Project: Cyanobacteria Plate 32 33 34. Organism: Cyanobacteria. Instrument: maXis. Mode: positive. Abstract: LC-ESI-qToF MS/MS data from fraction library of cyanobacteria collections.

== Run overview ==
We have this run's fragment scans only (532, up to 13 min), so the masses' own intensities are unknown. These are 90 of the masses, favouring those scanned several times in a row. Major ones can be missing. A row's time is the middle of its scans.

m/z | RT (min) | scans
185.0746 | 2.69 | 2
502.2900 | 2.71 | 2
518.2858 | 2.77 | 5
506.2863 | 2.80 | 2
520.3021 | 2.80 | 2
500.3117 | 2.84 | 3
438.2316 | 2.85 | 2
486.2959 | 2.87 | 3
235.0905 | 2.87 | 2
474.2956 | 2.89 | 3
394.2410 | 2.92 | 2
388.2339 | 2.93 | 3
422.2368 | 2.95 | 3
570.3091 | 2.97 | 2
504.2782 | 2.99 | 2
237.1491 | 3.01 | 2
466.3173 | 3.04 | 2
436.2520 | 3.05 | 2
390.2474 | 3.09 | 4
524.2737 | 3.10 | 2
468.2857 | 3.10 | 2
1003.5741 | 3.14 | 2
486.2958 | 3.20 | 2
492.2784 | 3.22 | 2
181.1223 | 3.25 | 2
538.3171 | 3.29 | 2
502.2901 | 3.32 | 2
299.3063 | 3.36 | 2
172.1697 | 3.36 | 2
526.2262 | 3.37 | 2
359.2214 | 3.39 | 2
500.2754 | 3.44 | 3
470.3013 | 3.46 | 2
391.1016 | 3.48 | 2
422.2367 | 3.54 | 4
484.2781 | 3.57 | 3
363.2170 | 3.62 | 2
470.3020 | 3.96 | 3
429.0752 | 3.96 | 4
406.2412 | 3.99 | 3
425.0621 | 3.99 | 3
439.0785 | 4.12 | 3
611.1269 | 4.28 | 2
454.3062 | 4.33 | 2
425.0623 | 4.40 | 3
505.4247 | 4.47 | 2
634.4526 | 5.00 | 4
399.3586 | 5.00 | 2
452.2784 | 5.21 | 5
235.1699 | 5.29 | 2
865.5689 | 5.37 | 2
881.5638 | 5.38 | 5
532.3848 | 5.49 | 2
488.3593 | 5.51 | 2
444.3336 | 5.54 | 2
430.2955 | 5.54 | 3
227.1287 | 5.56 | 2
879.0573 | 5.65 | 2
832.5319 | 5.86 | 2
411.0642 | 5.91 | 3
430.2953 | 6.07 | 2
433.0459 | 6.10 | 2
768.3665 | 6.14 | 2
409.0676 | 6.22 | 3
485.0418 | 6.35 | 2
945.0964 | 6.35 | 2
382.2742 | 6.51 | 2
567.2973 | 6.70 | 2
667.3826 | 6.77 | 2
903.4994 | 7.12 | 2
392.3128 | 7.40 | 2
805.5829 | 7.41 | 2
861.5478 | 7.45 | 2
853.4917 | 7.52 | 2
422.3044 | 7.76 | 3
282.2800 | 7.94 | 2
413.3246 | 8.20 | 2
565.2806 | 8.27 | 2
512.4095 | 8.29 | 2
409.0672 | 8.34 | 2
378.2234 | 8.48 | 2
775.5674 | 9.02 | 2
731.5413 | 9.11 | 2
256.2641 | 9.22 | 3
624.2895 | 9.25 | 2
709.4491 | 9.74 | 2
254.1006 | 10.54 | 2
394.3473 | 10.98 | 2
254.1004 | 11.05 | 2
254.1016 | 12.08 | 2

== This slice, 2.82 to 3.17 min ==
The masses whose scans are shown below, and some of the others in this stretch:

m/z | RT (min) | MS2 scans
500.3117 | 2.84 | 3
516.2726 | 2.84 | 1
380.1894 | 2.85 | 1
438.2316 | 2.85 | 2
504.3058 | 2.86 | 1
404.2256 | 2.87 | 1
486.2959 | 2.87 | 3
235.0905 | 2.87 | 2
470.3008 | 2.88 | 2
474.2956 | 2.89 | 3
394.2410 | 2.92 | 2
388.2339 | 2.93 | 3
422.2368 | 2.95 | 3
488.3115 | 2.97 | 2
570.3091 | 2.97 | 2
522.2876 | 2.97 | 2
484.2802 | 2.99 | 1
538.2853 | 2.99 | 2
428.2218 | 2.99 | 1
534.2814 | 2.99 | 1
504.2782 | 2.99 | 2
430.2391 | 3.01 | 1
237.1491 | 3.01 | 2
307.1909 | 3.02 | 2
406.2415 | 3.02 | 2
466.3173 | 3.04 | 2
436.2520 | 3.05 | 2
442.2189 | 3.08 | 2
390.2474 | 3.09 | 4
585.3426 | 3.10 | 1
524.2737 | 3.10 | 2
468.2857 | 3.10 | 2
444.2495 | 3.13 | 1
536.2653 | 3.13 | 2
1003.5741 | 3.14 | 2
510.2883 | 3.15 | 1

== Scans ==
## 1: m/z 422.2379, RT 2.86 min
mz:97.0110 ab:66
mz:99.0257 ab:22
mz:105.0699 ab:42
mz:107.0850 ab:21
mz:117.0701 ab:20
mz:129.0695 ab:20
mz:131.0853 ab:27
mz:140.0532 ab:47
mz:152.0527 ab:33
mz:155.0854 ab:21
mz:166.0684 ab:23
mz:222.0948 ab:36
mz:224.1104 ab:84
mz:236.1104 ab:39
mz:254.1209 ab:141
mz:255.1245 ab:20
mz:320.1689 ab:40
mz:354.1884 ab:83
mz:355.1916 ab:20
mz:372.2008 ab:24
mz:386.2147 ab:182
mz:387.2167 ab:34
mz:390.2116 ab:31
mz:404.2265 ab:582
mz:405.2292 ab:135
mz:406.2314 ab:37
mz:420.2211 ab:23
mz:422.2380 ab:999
Ion formula probably C23H36NO4S+. Estimated probability 0.65.
Fragment ions:
- m/z 97.0110 C5H5S+
- m/z 105.0699 C8H9+
- m/z 131.0853 C10H11+
- m/z 140.0532 C7H10NS+
- m/z 152.0527 C8H10NS+
- m/z 166.0684 C9H12NS+
- m/z 222.0948 C12H16NOS+
- m/z 224.1104 C12H18NOS+
- m/z 236.1104 C13H18NOS+
- m/z 254.1209 C13H20NO2S+
- m/z 320.1689 C18H26NO2S+
- m/z 354.1884 C22H28NOS+
- m/z 372.2008 C22H30NO2S+
- m/z 386.2147 C23H32NO2S+ (loss of 2 H2O)
- m/z 390.2116 C22H32NO3S+ (loss of CH4O)
- m/z 404.2265 C23H34NO3S+ (loss of H2O)
- m/z 422.2380 precursor

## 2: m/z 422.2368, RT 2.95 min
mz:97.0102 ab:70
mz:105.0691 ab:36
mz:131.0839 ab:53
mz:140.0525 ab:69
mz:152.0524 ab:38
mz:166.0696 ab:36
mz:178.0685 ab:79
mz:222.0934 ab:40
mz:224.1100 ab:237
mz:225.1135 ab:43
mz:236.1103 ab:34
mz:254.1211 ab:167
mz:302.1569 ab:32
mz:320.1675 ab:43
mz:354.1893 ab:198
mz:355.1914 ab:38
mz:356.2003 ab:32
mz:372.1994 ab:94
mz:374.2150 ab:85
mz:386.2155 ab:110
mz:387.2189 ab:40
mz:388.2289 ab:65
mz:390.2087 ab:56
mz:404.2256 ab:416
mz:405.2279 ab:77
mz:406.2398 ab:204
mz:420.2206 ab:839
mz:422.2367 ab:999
Ion formula probably C23H36NO4S+. Estimated probability 0.65.
Fragment ions:
- m/z 97.0102 C5H5S+
- m/z 105.0691 C8H9+
- m/z 140.0525 C7H10NS+
- m/z 152.0524 C8H10NS+
- m/z 178.0685 C10H12NS+
- m/z 222.0934 C12H16NOS+
- m/z 224.1100 C12H18NOS+
- m/z 236.1103 C13H18NOS+
- m/z 254.1211 C13H20NO2S+
- m/z 320.1675 C18H26NO2S+
- m/z 354.1893 C22H28NOS+
- m/z 372.1994 C22H30NO2S+
- m/z 374.2150 C22H32NO2S+ (loss of CH4O2)
- m/z 386.2155 C23H32NO2S+ (loss of 2 H2O)
- m/z 390.2087 C22H32NO3S+ (loss of CH4O)
- m/z 404.2256 C23H34NO3S+ (loss of H2O)
- m/z 422.2367 precursor

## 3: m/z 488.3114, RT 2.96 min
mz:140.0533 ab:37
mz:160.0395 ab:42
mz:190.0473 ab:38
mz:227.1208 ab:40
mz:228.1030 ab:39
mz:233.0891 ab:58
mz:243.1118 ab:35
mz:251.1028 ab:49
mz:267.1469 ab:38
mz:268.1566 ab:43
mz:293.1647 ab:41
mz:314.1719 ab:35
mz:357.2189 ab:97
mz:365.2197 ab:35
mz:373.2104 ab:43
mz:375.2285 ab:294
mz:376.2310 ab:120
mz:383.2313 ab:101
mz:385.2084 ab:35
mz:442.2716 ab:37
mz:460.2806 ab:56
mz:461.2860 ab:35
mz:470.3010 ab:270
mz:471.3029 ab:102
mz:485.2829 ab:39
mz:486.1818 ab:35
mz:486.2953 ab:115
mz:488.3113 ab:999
Mass differences fit H2O to 470.3010, C2H4 to 460.2806.

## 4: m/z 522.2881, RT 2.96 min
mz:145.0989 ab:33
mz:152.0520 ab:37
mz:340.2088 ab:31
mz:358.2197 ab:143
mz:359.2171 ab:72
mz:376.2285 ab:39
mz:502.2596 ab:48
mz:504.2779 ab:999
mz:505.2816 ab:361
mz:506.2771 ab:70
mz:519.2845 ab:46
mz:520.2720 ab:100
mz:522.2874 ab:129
Tentative formulas, best first: C26H45NNaO6S+ 0.31. Mass differences fit H2O to 504.2779.

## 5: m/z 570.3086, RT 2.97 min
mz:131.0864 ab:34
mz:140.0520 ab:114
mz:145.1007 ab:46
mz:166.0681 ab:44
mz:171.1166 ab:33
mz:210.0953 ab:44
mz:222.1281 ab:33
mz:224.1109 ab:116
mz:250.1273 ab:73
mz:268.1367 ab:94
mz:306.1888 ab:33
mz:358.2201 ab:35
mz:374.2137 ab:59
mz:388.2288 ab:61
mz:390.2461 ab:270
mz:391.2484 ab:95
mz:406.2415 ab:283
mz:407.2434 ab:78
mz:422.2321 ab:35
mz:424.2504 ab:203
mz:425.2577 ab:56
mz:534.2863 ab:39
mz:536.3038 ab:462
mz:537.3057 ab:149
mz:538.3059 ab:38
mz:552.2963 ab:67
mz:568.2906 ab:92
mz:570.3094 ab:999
Tentative formulas, best first: C27H49NNaO8S+ 0.39. Mass differences fit H2O to 552.2963, C6H10O4 to 424.2504, C6H12O6 to 390.2461. Low-mass fragments fit 171.1166 C13H15+, 145.1007 C11H13+, 131.0864 C10H11+.

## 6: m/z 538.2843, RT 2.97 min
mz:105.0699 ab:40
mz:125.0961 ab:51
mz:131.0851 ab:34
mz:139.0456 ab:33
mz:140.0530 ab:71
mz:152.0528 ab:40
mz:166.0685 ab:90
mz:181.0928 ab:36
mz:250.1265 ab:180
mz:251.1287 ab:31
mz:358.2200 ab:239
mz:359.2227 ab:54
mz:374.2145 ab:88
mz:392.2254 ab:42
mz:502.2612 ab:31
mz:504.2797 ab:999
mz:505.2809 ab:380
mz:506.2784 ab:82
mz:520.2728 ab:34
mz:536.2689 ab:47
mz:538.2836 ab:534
Ion formula probably C28H44NO7S+.

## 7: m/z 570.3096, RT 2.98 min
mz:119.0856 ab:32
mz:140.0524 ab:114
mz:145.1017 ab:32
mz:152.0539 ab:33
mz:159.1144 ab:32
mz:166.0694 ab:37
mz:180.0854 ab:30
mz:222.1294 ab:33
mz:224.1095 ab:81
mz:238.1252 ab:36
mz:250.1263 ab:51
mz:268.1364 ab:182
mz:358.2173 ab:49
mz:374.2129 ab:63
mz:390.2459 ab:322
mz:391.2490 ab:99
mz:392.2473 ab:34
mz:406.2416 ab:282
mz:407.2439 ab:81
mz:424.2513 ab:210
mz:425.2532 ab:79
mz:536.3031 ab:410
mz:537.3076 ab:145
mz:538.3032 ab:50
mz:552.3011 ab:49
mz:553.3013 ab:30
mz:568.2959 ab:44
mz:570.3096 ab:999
Mass differences fit C6H10O4 to 424.2513, C6H12O6 to 390.2459. Low-mass fragments fit 145.1017 C11H13+, 119.0856 C9H11+.

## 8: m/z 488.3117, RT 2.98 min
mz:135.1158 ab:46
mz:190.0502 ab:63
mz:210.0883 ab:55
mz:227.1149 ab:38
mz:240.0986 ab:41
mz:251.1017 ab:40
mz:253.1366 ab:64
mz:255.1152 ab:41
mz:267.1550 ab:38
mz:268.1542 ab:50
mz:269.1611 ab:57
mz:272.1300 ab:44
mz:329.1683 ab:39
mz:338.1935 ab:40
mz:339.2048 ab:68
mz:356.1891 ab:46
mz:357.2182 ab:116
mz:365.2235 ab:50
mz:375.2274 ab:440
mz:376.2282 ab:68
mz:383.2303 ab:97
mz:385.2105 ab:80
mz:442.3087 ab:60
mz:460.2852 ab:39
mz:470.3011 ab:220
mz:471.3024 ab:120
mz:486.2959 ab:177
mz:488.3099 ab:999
Tentative formulas, best first: C27H42N3O5+ 0.83. Top candidate: [M+H]+ of C27H41N3O5. If C27H42N3O5+: fragments: 470.3011 C27H40N3O4+, 442.3087 C26H40N3O3+, 385.2105 C22H29N2O4+, 383.2303 C23H31N2O3+, 375.2274 C21H31N2O4+, 357.2182 C21H29N2O3+, 339.2048 C21H27N2O2+, 268.1542 C14H22NO4+, 255.1152 C20H15+, 251.1017 C12H15N2O4+, 240.0986 C10H14N3O4+, 190.0502 C10H8NO3+, 135.1158 C10H15+. Mass differences fit H2O to 470.3011.

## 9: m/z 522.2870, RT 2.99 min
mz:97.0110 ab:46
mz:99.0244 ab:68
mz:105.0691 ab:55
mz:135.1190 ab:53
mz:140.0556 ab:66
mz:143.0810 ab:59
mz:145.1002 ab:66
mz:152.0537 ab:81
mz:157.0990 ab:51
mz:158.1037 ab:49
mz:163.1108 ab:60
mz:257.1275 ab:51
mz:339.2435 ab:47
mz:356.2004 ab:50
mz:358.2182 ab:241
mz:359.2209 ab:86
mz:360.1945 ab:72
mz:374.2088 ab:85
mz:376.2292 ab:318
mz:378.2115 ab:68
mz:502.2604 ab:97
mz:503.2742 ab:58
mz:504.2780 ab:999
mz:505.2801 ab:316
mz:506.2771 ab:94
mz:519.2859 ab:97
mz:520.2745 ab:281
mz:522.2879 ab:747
Tentative formulas, best first: C26H45NNaO6S+ 0.31. Mass differences fit H2O to 504.2780, C6H10O4 to 376.2292. Low-mass fragments fit 143.0810 C6H11N2O2+.

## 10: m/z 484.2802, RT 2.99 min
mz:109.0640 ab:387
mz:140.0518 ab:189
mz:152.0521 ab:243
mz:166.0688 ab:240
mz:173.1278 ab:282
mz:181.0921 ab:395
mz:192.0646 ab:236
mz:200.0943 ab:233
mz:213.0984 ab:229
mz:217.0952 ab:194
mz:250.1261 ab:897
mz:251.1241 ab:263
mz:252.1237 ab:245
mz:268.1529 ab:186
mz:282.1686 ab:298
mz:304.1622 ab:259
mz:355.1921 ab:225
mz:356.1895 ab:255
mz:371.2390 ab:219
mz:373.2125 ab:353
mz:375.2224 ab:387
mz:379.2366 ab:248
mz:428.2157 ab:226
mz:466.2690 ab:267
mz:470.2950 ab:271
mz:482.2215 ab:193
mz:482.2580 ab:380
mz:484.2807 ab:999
Mass differences fit H2O to 466.2690, C4H8 to 428.2157.

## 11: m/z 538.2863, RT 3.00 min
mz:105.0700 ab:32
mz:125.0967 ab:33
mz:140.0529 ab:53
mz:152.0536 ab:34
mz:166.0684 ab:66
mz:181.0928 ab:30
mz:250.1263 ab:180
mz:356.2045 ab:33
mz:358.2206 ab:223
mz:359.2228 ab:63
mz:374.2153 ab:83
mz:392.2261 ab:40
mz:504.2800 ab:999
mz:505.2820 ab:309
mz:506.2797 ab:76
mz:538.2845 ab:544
Ion formula probably C28H44NO7S+.

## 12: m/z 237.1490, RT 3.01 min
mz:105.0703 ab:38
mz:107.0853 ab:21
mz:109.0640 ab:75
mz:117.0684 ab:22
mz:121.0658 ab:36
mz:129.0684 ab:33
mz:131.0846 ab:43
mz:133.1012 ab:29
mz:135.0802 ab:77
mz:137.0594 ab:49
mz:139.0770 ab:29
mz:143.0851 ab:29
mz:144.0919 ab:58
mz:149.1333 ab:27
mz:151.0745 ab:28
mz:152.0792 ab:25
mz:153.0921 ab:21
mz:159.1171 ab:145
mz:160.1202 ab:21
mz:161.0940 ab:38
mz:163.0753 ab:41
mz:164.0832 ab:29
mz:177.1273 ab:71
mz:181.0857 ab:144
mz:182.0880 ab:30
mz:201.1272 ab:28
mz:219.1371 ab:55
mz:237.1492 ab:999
Ion C14H21O3+, likely [M+H]+ of C14H20O3; structure open. Estimated probability 0.85.
Fragment ions:
- m/z 105.0703 C8H9+
- m/z 107.0853 C8H11+
- m/z 109.0640 C7H9O+
- m/z 121.0658 C8H9O+
- m/z 131.0846 C10H11+
- m/z 133.1012 C10H13+
- m/z 135.0802 C9H11O+
- m/z 137.0594 C8H9O2+
- m/z 143.0851 C11H11+
- m/z 149.1333 C11H17+ (loss of C3H4O3)
- m/z 151.0745 C9H11O2+ (loss of C5H10O)
- m/z 159.1171 C12H15+ (loss of C2H6O3)
- m/z 163.0753 C10H11O2+ (loss of C4H10O)
- m/z 164.0832 C10H12O2+•
- m/z 177.1273 C12H17O+ (loss of C2H4O2)
- m/z 181.0857 C10H13O3+ (loss of C4H8)
- m/z 201.1272 C14H17O+ (loss of 2 H2O)
- m/z 219.1371 C14H19O2+ (loss of H2O)
- m/z 237.1492 precursor

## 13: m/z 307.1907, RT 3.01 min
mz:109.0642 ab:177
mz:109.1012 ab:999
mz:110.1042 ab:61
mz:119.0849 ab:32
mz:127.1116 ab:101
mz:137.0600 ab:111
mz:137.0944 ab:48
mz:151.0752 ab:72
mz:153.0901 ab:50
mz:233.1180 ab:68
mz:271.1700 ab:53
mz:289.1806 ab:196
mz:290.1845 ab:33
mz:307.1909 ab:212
Composition C18H27O4+; not identified further. Estimated probability 0.99.
Fragment ions:
- m/z 109.0642 C7H9O+
- m/z 109.1012 C8H13+
- m/z 127.1116 C8H15O+
- m/z 137.0600 C8H9O2+
- m/z 151.0752 C9H11O2+
- m/z 153.0901 C9H13O2+
- m/z 233.1180 C14H17O3+ (loss of C4H10O)
- m/z 271.1700 C18H23O2+ (loss of 2 H2O)
- m/z 289.1806 C18H25O3+ (loss of H2O)
- m/z 307.1909 precursor

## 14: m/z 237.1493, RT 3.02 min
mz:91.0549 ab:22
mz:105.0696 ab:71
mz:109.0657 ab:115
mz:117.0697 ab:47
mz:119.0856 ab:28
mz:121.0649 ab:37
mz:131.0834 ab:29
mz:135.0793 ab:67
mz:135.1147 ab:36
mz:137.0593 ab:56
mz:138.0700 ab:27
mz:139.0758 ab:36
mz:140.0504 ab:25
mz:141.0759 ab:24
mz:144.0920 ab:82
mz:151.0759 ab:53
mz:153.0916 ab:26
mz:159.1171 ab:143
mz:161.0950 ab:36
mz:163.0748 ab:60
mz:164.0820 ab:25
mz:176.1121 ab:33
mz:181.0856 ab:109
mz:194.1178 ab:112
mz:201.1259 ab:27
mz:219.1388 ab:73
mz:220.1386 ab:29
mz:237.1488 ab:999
Ion C14H21O3+, likely [M+H]+ of C14H20O3; structure open. Estimated probability 0.84.
Fragment ions:
- m/z 91.0549 C7H7+
- m/z 105.0696 C8H9+
- m/z 109.0657 C7H9O+
- m/z 117.0697 C9H9+
- m/z 119.0856 C9H11+
- m/z 121.0649 C8H9O+
- m/z 135.0793 C9H11O+
- m/z 137.0593 C8H9O2+
- m/z 139.0758 C8H11O2+ (loss of C6H10O)
- m/z 151.0759 C9H11O2+ (loss of C5H10O)
- m/z 153.0916 C9H13O2+ (loss of C5H8O)
- m/z 159.1171 C12H15+ (loss of C2H6O3)
- m/z 161.0950 C11H13O+ (loss of C3H8O2)
- m/z 163.0748 C10H11O2+ (loss of C4H10O)
- m/z 164.0820 C10H12O2+•
- m/z 181.0856 C10H13O3+ (loss of C4H8)
- m/z 201.1259 C14H17O+ (loss of 2 H2O)
- m/z 219.1388 C14H19O2+ (loss of H2O)
- m/z 237.1488 precursor

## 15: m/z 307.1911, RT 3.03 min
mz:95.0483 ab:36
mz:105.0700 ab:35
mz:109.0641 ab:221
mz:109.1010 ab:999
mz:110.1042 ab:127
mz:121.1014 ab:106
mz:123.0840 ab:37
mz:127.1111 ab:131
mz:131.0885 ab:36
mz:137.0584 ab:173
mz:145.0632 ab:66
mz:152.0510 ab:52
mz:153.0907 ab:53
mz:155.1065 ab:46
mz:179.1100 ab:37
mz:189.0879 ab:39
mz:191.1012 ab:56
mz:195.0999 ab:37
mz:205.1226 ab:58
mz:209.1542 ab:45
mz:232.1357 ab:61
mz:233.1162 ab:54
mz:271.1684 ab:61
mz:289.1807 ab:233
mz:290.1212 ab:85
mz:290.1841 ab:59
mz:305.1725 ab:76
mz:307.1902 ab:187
Composition C18H27O4+; not identified further. Estimated probability 0.96.
Fragment ions:
- m/z 109.0641 C7H9O+
- m/z 109.1010 C8H13+
- m/z 121.1014 C9H13+
- m/z 127.1111 C8H15O+
- m/z 153.0907 C9H13O2+
- m/z 155.1065 C9H15O2+
- m/z 205.1226 C13H17O2+
- m/z 209.1542 C13H21O2+ (loss of C5H6O2)
- m/z 233.1162 C14H17O3+ (loss of C4H10O)
- m/z 271.1684 C18H23O2+ (loss of 2 H2O)
- m/z 289.1807 C18H25O3+ (loss of H2O)
- m/z 307.1902 precursor

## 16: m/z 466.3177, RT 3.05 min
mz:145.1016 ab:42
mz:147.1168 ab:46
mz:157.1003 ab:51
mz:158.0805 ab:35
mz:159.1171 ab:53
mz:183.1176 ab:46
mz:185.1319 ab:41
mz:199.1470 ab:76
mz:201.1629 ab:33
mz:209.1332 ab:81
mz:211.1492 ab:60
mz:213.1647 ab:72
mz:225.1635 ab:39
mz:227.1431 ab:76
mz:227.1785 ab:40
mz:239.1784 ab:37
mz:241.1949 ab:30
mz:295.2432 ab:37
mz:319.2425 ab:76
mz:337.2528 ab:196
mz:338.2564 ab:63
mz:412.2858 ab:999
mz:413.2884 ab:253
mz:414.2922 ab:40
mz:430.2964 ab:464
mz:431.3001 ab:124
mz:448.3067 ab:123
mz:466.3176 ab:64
C26H43NO6, seen as [M+H]+. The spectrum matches glycocholic acid, CC(CCC(=O)NCC(=O)O)C1CCC2C3C(O)CC4CC(O)CCC4(C)C3CC(O)C12C (MSI level 2). Belongs to Lipids and lipid-like molecules > Steroids and steroid derivatives.
Fragment ions:
- m/z 157.1003 C12H13+
- m/z 158.0805 C7H12NO3+ (*C(C)CCC(=O)NCC(=O)O)
- m/z 159.1171 C12H15+
- m/z 183.1176 C14H15+
- m/z 185.1319 C14H17+
- m/z 199.1470 C15H19+
- m/z 201.1629 C15H21+
- m/z 209.1332 C16H17+
- m/z 211.1492 C16H19+
- m/z 213.1647 C16H21+
- m/z 225.1635 C17H21+
- m/z 227.1431 C16H19O+
- m/z 227.1785 C17H23+
- m/z 239.1784 C18H23+
- m/z 241.1949 C18H25+
- m/z 319.2425 C24H31+
- m/z 337.2528 C24H33O+
- m/z 412.2858 C26H38NO3+ (loss of 3 H2O)
- m/z 430.2964 C26H40NO4+ (loss of 2 H2O)
- m/z 448.3067 C26H42NO5+ (loss of H2O)
- m/z 466.3176 precursor

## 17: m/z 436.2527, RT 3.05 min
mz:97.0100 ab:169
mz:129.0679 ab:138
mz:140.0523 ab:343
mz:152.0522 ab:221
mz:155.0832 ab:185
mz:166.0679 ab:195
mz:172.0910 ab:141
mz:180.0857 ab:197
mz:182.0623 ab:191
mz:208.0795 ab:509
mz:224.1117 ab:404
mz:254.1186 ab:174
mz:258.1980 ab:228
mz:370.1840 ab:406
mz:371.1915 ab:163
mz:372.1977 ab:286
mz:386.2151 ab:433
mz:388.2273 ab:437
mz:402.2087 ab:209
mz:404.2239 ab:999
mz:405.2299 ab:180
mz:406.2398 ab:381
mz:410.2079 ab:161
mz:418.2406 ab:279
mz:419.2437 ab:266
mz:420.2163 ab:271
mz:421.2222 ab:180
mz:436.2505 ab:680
Mass differences fit H2O to 418.2406, CH2O to 406.2398, CH4O to 404.2239.

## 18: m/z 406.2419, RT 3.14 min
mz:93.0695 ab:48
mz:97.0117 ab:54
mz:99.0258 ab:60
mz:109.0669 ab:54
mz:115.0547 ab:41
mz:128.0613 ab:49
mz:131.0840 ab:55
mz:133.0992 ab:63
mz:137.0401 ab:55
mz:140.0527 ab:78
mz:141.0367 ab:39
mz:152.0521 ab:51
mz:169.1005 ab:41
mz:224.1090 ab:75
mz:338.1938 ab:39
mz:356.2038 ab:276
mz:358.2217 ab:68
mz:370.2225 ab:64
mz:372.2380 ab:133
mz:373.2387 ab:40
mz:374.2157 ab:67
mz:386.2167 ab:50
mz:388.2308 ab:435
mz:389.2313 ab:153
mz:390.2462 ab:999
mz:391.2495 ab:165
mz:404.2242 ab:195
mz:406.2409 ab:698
Ion formula probably C23H36NO3S+.

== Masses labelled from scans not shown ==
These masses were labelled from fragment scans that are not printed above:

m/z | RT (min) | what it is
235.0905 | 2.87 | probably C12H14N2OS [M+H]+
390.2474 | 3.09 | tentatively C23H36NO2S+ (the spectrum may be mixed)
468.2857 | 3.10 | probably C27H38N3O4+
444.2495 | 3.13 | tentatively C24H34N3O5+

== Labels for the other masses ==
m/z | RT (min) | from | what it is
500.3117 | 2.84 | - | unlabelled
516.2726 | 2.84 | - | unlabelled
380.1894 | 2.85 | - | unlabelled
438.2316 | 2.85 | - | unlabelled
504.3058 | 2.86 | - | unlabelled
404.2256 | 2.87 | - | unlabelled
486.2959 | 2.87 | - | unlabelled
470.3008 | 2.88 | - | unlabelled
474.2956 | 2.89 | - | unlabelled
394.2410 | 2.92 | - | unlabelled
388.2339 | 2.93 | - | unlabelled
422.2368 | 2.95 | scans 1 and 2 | tentatively C23H36NO4S+
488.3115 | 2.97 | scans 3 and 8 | unlabelled
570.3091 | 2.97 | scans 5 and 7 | unlabelled
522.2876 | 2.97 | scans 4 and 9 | unlabelled
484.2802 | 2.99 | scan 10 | unlabelled
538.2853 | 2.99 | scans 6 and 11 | tentatively C28H44NO7S+
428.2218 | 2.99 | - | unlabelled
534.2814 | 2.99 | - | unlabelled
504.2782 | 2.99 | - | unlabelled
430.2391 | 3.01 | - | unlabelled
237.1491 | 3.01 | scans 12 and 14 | probably C14H20O3 [M+H]+
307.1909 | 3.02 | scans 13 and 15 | C18H27O4+
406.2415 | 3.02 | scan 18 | tentatively C23H36NO3S+
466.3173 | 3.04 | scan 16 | putatively glycocholic acid, C26H43NO6 [M+H]+
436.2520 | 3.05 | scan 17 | unlabelled
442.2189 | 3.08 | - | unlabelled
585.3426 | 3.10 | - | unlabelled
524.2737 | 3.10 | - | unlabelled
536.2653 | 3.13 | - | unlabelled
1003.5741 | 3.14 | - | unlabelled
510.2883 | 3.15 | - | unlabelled